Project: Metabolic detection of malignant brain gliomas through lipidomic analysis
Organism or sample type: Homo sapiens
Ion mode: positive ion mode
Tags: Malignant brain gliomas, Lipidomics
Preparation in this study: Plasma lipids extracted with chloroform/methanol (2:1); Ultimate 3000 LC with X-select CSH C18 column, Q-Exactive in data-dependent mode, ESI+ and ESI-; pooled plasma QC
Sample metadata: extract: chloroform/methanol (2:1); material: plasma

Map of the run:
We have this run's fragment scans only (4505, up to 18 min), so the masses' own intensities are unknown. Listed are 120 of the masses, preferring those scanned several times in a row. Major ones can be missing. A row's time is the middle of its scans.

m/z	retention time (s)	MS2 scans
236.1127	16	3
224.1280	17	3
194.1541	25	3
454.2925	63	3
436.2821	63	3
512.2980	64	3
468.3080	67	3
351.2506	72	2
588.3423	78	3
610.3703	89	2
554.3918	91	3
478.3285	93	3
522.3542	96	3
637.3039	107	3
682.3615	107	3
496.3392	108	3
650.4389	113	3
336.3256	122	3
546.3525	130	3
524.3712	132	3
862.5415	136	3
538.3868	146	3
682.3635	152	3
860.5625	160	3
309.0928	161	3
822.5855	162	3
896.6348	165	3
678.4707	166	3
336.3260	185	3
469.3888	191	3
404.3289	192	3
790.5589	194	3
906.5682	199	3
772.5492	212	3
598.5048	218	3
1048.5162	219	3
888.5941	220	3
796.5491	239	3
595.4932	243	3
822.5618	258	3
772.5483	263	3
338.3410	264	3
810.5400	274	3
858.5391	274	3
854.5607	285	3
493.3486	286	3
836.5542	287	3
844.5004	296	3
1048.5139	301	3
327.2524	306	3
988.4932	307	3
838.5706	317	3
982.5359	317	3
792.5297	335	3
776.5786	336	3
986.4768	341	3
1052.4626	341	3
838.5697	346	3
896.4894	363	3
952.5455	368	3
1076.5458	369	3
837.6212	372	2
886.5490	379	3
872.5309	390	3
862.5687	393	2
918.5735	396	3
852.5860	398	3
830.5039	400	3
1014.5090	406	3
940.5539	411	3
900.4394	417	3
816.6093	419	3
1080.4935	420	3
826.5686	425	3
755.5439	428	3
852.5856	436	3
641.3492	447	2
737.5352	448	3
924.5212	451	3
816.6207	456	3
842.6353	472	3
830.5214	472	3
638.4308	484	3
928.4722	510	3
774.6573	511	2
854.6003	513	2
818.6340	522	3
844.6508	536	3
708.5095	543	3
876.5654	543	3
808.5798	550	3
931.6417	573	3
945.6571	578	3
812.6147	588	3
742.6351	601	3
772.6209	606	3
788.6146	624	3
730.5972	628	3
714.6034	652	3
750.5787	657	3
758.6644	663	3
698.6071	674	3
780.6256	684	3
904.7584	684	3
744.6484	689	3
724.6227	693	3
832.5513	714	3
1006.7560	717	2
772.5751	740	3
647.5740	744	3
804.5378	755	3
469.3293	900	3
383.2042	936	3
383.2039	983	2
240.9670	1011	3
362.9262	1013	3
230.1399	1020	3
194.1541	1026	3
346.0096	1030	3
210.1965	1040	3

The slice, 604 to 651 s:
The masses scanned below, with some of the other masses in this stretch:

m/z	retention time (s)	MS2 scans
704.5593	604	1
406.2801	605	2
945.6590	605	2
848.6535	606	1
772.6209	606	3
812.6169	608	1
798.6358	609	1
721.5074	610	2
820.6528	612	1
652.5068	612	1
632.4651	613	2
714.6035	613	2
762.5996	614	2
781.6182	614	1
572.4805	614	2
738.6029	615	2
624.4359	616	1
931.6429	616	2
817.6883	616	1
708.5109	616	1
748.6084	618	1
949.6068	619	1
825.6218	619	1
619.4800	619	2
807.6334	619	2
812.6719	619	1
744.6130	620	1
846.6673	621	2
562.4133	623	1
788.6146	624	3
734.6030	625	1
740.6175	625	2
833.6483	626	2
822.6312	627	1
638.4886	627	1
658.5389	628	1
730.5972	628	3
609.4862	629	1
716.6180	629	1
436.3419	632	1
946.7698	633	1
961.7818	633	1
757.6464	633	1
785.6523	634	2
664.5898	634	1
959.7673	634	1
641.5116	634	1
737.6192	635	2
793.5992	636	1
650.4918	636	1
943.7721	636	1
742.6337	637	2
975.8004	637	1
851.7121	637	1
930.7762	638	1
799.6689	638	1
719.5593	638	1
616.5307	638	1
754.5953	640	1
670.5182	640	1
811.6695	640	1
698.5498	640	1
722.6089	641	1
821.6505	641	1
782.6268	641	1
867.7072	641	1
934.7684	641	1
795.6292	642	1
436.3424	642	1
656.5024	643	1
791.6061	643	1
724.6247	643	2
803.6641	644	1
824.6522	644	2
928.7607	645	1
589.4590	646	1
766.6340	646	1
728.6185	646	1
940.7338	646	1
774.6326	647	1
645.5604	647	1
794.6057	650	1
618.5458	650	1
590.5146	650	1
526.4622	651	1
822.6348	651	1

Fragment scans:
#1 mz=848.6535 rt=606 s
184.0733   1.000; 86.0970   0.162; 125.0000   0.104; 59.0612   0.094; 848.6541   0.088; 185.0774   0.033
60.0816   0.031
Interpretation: Level 3: PC O-42:6 | C50H90NO7P | [M+H]+.
Peak formulas, by exact mass: 848.6541 = C50H91NO7P+ precursor | 125.0000 = C2H6O4P+ | 86.0970 = C5H12N+

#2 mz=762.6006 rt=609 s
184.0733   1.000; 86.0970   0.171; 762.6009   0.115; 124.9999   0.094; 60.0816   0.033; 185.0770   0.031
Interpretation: phosphatidylcholine; PC 34:0; C42H84NO8P; [M+H]+.
Peak formulas, by exact mass: 762.6009 = C42H85NO8P+ precursor | 124.9999 = C2H6O4P+ | 86.0970 = C5H12N+

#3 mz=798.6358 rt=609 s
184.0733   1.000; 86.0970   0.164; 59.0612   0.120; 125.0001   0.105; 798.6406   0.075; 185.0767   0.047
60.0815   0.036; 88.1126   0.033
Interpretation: ether phosphatidylcholine; PC O-38:3; C46H88NO7P; [M+H]+.
Peak formulas, by exact mass: 798.6406 = C46H89NO7P+ precursor | 125.0001 = C2H6O4P+ | 86.0970 = C5H12N+

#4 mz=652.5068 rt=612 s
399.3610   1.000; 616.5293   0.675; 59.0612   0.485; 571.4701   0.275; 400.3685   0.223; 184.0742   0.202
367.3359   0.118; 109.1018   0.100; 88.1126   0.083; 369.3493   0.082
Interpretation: By mass alone: 109.1018 C8H13+, 88.1126 C5H14N+, 59.0612 C2H7N2+.

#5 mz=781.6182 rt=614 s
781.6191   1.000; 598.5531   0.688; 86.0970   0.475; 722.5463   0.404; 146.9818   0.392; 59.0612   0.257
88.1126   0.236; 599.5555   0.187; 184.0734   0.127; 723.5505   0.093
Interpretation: Ion formula C43H87N2NaO6P+; adduct and structure open.
Peak formulas, by exact mass: 781.6191 = C43H87N2NaO6P+ precursor | 722.5463 = C40H78NNaO6P+ (C3H9N lost) | 146.9818 = C2H5NaO4P+ | 88.1126 = C5H14N+ | 86.0970 = C5H12N+ | 59.0612 = C2H7N2+

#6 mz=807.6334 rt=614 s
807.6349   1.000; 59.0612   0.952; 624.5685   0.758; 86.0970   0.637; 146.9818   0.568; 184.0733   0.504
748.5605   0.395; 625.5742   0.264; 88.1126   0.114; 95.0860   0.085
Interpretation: [M+Na]+ of SM 40:2;O2, C45H89N2O6P.
Peak formulas, by exact mass: 807.6349 = C45H89N2NaO6P+ precursor | 748.5605 = C42H80NNaO6P+ (C3H9N lost) | 146.9818 = C2H5NaO4P+ | 95.0860 = C7H11+ | 88.1126 = C5H14N+ | 86.0970 = C5H12N+ | 59.0612 = C2H7N2+

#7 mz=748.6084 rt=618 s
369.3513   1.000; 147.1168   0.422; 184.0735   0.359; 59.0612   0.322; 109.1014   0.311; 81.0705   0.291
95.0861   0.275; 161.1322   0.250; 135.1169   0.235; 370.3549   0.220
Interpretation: By mass alone: 161.1322 C12H17+, 147.1168 C11H15+, 135.1169 C10H15+, 109.1014 C8H13+, 95.0861 C7H11+, 81.0705 C6H9+, 59.0612 C2H7N2+.

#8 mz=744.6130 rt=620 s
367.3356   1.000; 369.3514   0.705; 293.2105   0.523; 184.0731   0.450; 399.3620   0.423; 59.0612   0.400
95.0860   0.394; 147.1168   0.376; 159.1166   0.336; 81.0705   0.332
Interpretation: By mass alone: 159.1166 C12H15+, 147.1168 C11H15+, 95.0860 C7H11+, 81.0705 C6H9+, 59.0612 C2H7N2+.

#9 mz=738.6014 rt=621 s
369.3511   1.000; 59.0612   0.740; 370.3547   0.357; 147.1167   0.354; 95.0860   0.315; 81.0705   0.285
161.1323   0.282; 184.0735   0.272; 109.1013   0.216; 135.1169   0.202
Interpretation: Ion formula C47H80NO5+; adduct and structure open.
Peak formulas, by exact mass: 369.3511 = C27H45+ | 161.1323 = C12H17+ | 147.1167 = C11H15+ | 135.1169 = C10H15+ | 109.1013 = C8H13+ | 95.0860 = C7H11+ | 81.0705 = C6H9+

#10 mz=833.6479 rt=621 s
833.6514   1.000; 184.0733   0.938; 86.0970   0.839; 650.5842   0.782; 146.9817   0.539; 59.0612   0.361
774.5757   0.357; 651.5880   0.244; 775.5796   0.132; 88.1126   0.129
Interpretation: Ion formula C47H91N2NaO6P+; adduct and structure open.
Peak formulas, by exact mass: 833.6514 = C47H91N2NaO6P+ precursor | 774.5757 = C44H82NNaO6P+ (C3H9N lost) | 146.9817 = C2H5NaO4P+ | 88.1126 = C5H14N+ | 86.0970 = C5H12N+ | 59.0612 = C2H7N2+

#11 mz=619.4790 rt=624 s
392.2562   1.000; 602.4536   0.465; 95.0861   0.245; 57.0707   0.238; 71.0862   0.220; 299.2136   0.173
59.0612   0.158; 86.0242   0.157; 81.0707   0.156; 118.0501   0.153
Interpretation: Mass differences fit NH3 to 602.4536. Tentative formulas, best first: C35H63N4O5+, score 0.57. Under C35H63N4O5+: fragment formulas: 602.4536 C35H60N3O5+, 392.2562 C21H34N3O4+, 299.2136 C19H27N2O+, 118.0501 C4H8NO3+, 95.0861 C7H11+, 86.0242 C3H4NO2+, 81.0707 C6H9+, 71.0862 C5H11+, 59.0612 C2H7N2+, 57.0707 C4H9+.

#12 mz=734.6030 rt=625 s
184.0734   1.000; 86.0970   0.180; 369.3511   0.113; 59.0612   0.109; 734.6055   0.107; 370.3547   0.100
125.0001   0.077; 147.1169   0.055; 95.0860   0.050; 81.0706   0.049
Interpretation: [M+H]+ of PC O-33:0, C41H84NO7P (rule-based lipid annotation).
Peak formulas, by exact mass: 734.6055 = C41H85NO7P+ precursor | 369.3511 = C27H45+ | 147.1169 = C11H15+ | 125.0001 = C2H6O4P+ | 95.0860 = C7H11+ | 86.0970 = C5H12N+ | 81.0706 = C6H9+

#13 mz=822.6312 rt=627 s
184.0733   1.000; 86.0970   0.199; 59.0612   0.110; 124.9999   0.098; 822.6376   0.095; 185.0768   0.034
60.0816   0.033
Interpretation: Probably PC O-40:5, C48H88NO7P, as [M+H]+.
Peak formulas, by exact mass: 822.6376 = C48H89NO7P+ precursor | 124.9999 = C2H6O4P+ | 86.0970 = C5H12N+

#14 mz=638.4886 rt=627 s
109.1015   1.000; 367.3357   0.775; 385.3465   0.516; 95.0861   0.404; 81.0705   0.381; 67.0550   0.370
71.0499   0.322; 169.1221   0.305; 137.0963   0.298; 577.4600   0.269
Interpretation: By mass alone: 109.1015 C8H13+, 95.0861 C7H11+, 81.0705 C6H9+, 71.0499 C4H7O+, 67.0550 C5H7+. Tentative formulas, best first: C39H64N3O4+, score 0.09.

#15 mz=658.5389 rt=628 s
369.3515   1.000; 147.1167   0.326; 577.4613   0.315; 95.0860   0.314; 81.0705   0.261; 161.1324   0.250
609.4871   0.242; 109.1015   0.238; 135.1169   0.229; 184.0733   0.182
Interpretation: C41H72NO5+; most likely C41H68O5 as [M+NH4]+. No structure assigned. Class: Steroids and steroid derivatives.
Peak formulas, by exact mass: 609.4871 = C40H65O4+ | 577.4613 = C39H61O3+ | 369.3515 = C27H45+ | 161.1324 = C12H17+ | 147.1167 = C11H15+ | 135.1169 = C10H15+ | 109.1015 = C8H13+ | 95.0860 = C7H11+ | 81.0705 = C6H9+

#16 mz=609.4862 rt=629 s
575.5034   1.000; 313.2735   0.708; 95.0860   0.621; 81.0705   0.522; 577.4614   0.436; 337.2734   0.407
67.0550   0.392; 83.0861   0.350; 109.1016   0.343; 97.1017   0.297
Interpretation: Best ion formula, uncertain: C40H65O4+.
Peak formulas, by exact mass: 577.4614 = C39H61O3+ (CH4O lost) | 337.2734 = C21H37O3+ | 313.2735 = C19H37O3+ | 109.1016 = C8H13+ | 97.1017 = C7H13+ | 95.0860 = C7H11+ | 83.0861 = C6H11+ | 81.0705 = C6H9+ | 67.0550 = C5H7+

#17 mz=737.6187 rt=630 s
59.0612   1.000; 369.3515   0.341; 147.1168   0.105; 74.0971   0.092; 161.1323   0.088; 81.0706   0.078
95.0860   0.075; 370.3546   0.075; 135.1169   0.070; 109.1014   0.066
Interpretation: By mass alone: 161.1323 C12H17+, 147.1168 C11H15+, 135.1169 C10H15+, 109.1014 C8H13+, 95.0860 C7H11+, 81.0706 C6H9+, 74.0971 C4H12N+, 59.0612 C2H7N2+.

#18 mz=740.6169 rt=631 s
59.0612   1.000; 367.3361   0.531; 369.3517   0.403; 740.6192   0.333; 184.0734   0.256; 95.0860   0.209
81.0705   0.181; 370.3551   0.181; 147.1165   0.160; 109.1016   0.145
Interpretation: Best ion formula, uncertain: C47H82NO5+.
Peak formulas, by exact mass: 740.6192 = C47H82NO5+ precursor | 369.3517 = C27H45+ | 367.3361 = C27H43+ | 147.1165 = C11H15+ | 109.1016 = C8H13+ | 95.0860 = C7H11+ | 81.0705 = C6H9+
Possible structures for C47H78O5 [M+NH4]+ (probability): CCCCCC(O)C=CC1C(O)CC(O)C1CC=CCCCC(=O)OC1CCC2(C)C(=CCC3C2CCC2(C)C(C(C)CCCC(C)C)CCC32)C1 16% | other 84%

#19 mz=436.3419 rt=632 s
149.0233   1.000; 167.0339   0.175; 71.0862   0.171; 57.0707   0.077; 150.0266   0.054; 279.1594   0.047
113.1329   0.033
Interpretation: C26H46NO4+; most likely C26H42O4 as [M+NH4]+. No structure assigned.
Peak formulas, by exact mass: 279.1594 = C16H23O4+ | 167.0339 = C8H7O4+ | 149.0233 = C8H5O3+ | 71.0862 = C5H11+ | 57.0707 = C4H9+
Possible structures for C26H42O4 [M+NH4]+ (probability): Dinonyl phthalate, CCCCCCCCCOC(=O)c1ccccc1C(=O)OCCCCCCCCC 11% | Octyl decyl phthalate, CCCCCCCCCCOC(=O)c1ccccc1C(=O)OCCCCCCCC 5% | 1-O-heptyl 2-O-undecyl benzene-1,2-dicarboxylate, CCCCCCCCCCCOC(=O)c1ccccc1C(=O)OCCCCCCC 4% | bis(2-ethylheptyl) benzene-1,2-dicarboxylate, CCCCCC(CC)COC(=O)c1ccccc1C(=O)OCC(CC)CCCCC 3% | other 77%

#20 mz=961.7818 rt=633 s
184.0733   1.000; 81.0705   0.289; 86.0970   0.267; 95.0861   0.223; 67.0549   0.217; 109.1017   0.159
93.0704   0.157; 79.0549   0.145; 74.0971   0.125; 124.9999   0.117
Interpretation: By mass alone: 109.1017 C8H13+, 95.0861 C7H11+, 93.0704 C7H9+, 86.0970 C5H12N+, 81.0705 C6H9+, 79.0549 C6H7+, 74.0971 C4H12N+, 67.0549 C5H7+.

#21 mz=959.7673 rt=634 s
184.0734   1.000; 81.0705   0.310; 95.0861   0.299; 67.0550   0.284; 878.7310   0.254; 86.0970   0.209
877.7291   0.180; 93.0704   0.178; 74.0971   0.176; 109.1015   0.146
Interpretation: By mass alone: 109.1015 C8H13+, 95.0861 C7H11+, 93.0704 C7H9+, 86.0970 C5H12N+, 81.0705 C6H9+, 74.0971 C4H12N+, 67.0550 C5H7+.

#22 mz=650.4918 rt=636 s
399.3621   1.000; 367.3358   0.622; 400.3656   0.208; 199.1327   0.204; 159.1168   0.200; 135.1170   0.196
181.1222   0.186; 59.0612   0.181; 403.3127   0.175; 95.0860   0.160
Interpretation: By mass alone: 159.1168 C12H15+, 135.1170 C10H15+, 95.0860 C7H11+, 59.0612 C2H7N2+.

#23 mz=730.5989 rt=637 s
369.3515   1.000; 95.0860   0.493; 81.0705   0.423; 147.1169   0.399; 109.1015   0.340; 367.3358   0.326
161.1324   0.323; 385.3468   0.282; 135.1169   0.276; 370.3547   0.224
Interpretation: By mass alone: 161.1324 C12H17+, 147.1169 C11H15+, 135.1169 C10H15+, 109.1015 C8H13+, 95.0860 C7H11+, 81.0705 C6H9+. Tentative formulas, best first: C45H80NO6+, score 0.46.

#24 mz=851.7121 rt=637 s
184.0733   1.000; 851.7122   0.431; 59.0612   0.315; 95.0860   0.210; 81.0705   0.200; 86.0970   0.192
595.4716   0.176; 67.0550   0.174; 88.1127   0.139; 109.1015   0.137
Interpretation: By mass alone: 109.1015 C8H13+, 95.0860 C7H11+, 88.1127 C5H14N+, 86.0970 C5H12N+, 81.0705 C6H9+, 67.0550 C5H7+, 59.0612 C2H7N2+.

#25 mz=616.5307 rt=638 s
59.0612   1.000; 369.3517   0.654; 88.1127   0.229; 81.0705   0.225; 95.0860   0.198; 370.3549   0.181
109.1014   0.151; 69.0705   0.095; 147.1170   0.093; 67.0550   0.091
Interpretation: By mass alone: 147.1170 C11H15+, 109.1014 C8H13+, 95.0860 C7H11+, 88.1127 C5H14N+, 81.0705 C6H9+, 69.0705 C5H9+, 67.0550 C5H7+, 59.0612 C2H7N2+.

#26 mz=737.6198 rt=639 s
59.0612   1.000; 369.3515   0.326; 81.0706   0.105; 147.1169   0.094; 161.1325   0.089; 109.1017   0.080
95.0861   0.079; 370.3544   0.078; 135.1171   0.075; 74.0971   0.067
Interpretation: By mass alone: 161.1325 C12H17+, 147.1169 C11H15+, 135.1171 C10H15+, 109.1017 C8H13+, 95.0861 C7H11+, 81.0706 C6H9+, 74.0971 C4H12N+, 59.0612 C2H7N2+.

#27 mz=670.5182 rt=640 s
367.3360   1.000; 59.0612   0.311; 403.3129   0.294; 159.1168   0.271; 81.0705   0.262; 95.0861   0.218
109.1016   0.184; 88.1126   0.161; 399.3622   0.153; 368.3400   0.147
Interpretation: By mass alone: 159.1168 C12H15+, 109.1016 C8H13+, 95.0861 C7H11+, 88.1126 C5H14N+, 81.0705 C6H9+, 59.0612 C2H7N2+.

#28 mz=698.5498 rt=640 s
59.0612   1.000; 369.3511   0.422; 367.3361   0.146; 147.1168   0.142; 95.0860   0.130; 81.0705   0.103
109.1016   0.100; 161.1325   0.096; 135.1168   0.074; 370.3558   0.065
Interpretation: By mass alone: 161.1325 C12H17+, 147.1168 C11H15+, 135.1168 C10H15+, 109.1016 C8H13+, 95.0860 C7H11+, 81.0705 C6H9+, 59.0612 C2H7N2+.

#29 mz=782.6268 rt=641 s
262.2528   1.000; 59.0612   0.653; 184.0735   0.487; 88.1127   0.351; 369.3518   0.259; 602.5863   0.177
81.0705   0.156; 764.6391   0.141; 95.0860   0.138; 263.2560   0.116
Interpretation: By mass alone: 95.0860 C7H11+, 88.1127 C5H14N+, 81.0705 C6H9+, 59.0612 C2H7N2+.

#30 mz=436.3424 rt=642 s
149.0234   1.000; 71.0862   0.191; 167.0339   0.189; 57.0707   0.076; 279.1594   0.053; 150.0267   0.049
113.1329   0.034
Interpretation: C26H46NO4+; most likely C26H42O4 as [M+NH4]+. No structure assigned. Class: Benzene and substituted derivatives.
Peak formulas, by exact mass: 279.1594 = C16H23O4+ | 167.0339 = C8H7O4+ | 149.0234 = C8H5O3+ | 71.0862 = C5H11+ | 57.0707 = C4H9+
Possible structures for C26H42O4 [M+NH4]+ (probability): Dinonyl phthalate, CCCCCCCCCOC(=O)c1ccccc1C(=O)OCCCCCCCCC 11% | Octyl decyl phthalate, CCCCCCCCCCOC(=O)c1ccccc1C(=O)OCCCCCCCC 5% | 1-O-heptyl 2-O-undecyl benzene-1,2-dicarboxylate, CCCCCCCCCCCOC(=O)c1ccccc1C(=O)OCCCCCCC 4% | bis(2-ethylheptyl) benzene-1,2-dicarboxylate, CCCCCC(CC)COC(=O)c1ccccc1C(=O)OCC(CC)CCCCC 3% | other 77%

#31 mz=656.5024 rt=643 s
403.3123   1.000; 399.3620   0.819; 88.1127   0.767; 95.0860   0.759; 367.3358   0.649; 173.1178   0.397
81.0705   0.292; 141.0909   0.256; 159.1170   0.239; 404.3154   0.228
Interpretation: By mass alone: 159.1170 C12H15+, 95.0860 C7H11+, 88.1127 C5H14N+, 81.0705 C6H9+.

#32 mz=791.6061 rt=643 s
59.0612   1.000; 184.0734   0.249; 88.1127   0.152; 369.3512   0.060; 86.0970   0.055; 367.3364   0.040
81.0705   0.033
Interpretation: By mass alone: 88.1127 C5H14N+, 86.0970 C5H12N+, 59.0612 C2H7N2+.

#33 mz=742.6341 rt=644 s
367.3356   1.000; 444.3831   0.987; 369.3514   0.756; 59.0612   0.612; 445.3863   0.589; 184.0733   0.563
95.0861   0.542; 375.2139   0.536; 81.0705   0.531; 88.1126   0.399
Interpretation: By mass alone: 95.0861 C7H11+, 88.1126 C5H14N+, 81.0705 C6H9+, 59.0612 C2H7N2+.

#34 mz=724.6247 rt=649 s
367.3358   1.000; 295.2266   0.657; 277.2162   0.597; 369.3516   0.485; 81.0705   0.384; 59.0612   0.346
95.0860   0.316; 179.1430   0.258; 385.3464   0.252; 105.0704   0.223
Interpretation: C47H82NO4+; most likely C47H78O4 as [M+NH4]+. No structure assigned.
Peak formulas, by exact mass: 385.3464 = C27H45O+ | 369.3516 = C27H45+ | 367.3358 = C27H43+ | 295.2266 = C18H31O3+ | 277.2162 = C18H29O2+ | 179.1430 = C12H19O+ | 105.0704 = C8H9+ | 95.0860 = C7H11+ | 81.0705 = C6H9+

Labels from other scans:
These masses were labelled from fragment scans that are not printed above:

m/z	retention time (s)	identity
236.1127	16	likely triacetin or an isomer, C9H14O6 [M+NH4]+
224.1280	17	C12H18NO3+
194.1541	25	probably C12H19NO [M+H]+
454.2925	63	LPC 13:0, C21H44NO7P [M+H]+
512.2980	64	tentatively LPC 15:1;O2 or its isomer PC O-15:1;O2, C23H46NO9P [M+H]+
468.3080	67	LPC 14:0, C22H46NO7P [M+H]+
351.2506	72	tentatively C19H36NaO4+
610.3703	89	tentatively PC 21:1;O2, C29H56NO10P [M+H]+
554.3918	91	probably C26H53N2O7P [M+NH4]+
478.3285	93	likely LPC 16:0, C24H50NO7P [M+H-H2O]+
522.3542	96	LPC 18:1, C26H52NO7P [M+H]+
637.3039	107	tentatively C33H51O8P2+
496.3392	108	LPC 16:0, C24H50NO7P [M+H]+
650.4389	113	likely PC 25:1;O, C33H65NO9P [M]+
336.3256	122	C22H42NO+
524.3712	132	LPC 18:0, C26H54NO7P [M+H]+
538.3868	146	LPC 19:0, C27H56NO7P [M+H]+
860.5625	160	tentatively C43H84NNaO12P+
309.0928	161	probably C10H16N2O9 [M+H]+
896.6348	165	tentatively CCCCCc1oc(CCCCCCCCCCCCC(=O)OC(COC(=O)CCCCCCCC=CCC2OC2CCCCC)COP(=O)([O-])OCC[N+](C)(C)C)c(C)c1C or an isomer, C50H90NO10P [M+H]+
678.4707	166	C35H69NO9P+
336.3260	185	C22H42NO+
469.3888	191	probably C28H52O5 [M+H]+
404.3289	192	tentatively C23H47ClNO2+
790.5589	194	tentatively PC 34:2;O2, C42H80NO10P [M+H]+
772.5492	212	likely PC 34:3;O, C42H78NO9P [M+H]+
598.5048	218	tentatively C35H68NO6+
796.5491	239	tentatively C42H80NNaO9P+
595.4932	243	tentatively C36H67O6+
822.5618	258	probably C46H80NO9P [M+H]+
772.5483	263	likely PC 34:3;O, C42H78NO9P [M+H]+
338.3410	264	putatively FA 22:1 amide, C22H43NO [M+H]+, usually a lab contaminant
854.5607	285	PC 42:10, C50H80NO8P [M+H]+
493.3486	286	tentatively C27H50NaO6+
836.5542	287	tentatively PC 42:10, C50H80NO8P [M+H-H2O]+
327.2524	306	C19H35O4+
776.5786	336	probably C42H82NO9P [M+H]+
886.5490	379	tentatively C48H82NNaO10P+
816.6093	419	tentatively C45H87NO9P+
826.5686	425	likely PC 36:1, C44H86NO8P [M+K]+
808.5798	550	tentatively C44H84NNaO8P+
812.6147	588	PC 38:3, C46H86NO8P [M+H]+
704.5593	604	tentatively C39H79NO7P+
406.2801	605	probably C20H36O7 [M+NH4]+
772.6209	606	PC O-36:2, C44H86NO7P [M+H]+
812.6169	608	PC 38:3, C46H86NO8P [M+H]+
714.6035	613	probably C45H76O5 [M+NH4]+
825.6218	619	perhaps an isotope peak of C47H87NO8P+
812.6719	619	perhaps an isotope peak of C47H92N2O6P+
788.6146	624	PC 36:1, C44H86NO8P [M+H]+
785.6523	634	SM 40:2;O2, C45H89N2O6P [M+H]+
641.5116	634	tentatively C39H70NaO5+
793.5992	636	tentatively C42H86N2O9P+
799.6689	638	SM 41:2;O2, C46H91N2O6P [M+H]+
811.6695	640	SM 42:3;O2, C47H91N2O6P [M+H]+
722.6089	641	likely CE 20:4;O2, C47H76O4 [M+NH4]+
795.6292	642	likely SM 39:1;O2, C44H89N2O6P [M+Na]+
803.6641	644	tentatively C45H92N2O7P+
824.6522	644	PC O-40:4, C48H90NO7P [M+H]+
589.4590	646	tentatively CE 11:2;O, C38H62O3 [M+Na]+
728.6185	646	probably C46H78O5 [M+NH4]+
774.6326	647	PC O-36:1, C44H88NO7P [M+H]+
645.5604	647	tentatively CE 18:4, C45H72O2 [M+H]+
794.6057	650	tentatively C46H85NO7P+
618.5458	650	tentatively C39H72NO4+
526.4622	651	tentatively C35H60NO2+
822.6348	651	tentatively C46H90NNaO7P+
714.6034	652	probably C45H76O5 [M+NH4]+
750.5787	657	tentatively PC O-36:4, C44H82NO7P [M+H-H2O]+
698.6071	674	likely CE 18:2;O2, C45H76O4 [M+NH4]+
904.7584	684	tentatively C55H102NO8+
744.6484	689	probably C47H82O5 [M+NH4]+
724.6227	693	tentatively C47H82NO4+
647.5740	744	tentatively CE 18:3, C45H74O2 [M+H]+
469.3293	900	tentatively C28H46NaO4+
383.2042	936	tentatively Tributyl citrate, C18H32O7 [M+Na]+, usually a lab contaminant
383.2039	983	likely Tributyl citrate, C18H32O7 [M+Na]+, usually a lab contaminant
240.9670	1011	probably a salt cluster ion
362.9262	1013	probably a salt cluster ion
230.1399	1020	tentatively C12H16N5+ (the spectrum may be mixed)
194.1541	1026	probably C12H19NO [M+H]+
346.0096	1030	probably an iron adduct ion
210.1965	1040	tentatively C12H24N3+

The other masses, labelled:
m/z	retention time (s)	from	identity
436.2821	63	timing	probably [M+H-H2O]+ of the molecule that gives 454.2925 (LPC 13:0)
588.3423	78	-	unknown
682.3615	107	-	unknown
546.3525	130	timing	probably [M+Na]+ of the molecule that gives 524.3712 (LPC 18:0)
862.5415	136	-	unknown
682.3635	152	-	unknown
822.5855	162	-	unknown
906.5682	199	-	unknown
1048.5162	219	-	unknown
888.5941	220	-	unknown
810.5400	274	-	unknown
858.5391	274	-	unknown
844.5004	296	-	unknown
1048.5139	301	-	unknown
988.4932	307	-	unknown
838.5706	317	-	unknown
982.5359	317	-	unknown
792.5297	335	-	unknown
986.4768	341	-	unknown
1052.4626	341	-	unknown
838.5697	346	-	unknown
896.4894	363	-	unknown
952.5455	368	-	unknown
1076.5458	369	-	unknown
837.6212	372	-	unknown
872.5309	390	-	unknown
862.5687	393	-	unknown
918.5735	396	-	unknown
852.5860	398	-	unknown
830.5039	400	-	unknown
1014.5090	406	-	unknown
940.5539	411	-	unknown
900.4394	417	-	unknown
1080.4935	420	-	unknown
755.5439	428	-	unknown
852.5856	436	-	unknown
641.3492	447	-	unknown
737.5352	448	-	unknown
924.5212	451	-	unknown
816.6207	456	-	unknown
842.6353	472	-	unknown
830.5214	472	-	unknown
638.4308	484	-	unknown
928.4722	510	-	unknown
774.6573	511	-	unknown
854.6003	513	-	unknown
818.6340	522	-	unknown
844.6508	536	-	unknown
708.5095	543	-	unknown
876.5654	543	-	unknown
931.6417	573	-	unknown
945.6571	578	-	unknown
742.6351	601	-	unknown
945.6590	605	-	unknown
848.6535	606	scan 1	PC O-42:6, C50H90NO7P [M+H]+
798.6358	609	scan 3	PC O-38:3, C46H88NO7P [M+H]+
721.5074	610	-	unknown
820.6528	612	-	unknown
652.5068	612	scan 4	unknown
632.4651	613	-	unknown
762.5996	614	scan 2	PC 34:0, C42H84NO8P [M+H]+
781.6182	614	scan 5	C43H87N2NaO6P+
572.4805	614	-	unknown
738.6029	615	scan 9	C47H80NO5+
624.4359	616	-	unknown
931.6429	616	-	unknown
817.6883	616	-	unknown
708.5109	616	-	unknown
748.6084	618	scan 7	unknown
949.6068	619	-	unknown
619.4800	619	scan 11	unknown
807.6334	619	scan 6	SM 40:2;O2, C45H89N2O6P [M+Na]+
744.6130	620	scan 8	unknown
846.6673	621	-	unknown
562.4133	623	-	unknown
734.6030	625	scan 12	PC O-33:0, C41H84NO7P [M+H]+
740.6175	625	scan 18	tentatively C47H82NO5+
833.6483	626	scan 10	C47H91N2NaO6P+
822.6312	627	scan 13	likely PC O-40:5, C48H88NO7P [M+H]+
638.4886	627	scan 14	unknown
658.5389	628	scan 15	probably C41H68O5 [M+NH4]+
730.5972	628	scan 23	unknown
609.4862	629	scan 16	tentatively C40H65O4+
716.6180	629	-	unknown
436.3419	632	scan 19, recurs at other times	probably C26H42O4 [M+NH4]+ (perhaps background, or a peak's tail)
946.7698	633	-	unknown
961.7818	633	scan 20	unknown
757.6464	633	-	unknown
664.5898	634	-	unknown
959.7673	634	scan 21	unknown
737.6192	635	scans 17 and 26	unknown
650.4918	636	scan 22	unknown
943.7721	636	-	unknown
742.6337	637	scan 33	unknown
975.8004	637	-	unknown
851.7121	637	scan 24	unknown
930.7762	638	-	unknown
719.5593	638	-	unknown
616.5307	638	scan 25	unknown
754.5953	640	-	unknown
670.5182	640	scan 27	unknown
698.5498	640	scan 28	unknown
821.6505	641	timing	probably [M+Na]+ of the molecule that gives 799.6689 (SM 41:2;O2)
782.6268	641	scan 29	unknown
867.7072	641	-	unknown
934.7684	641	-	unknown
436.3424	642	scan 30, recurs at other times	probably C26H42O4 [M+NH4]+ (perhaps background, or a peak's tail)
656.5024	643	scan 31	unknown
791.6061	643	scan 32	unknown
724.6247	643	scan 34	probably C47H78O4 [M+NH4]+
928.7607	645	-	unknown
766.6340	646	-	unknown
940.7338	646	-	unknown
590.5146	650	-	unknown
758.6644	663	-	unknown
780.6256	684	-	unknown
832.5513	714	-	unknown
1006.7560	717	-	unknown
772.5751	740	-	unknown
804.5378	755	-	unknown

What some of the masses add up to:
- At 63 s, 2 masses probably come from one molecule, LPC 13:0 (C21H44NO7P): 454.2925 [M+H]+ and 436.2821 [M+H-H2O]+.
- At 132 s, 2 masses probably come from one molecule, LPC 18:0 (C26H54NO7P): 524.3712 [M+H]+ and 546.3525 [M+Na]+.
- At 638 s, 2 masses probably come from one molecule, SM 41:2;O2 (C46H91N2O6P): 799.6689 [M+H]+ and 821.6505 [M+Na]+.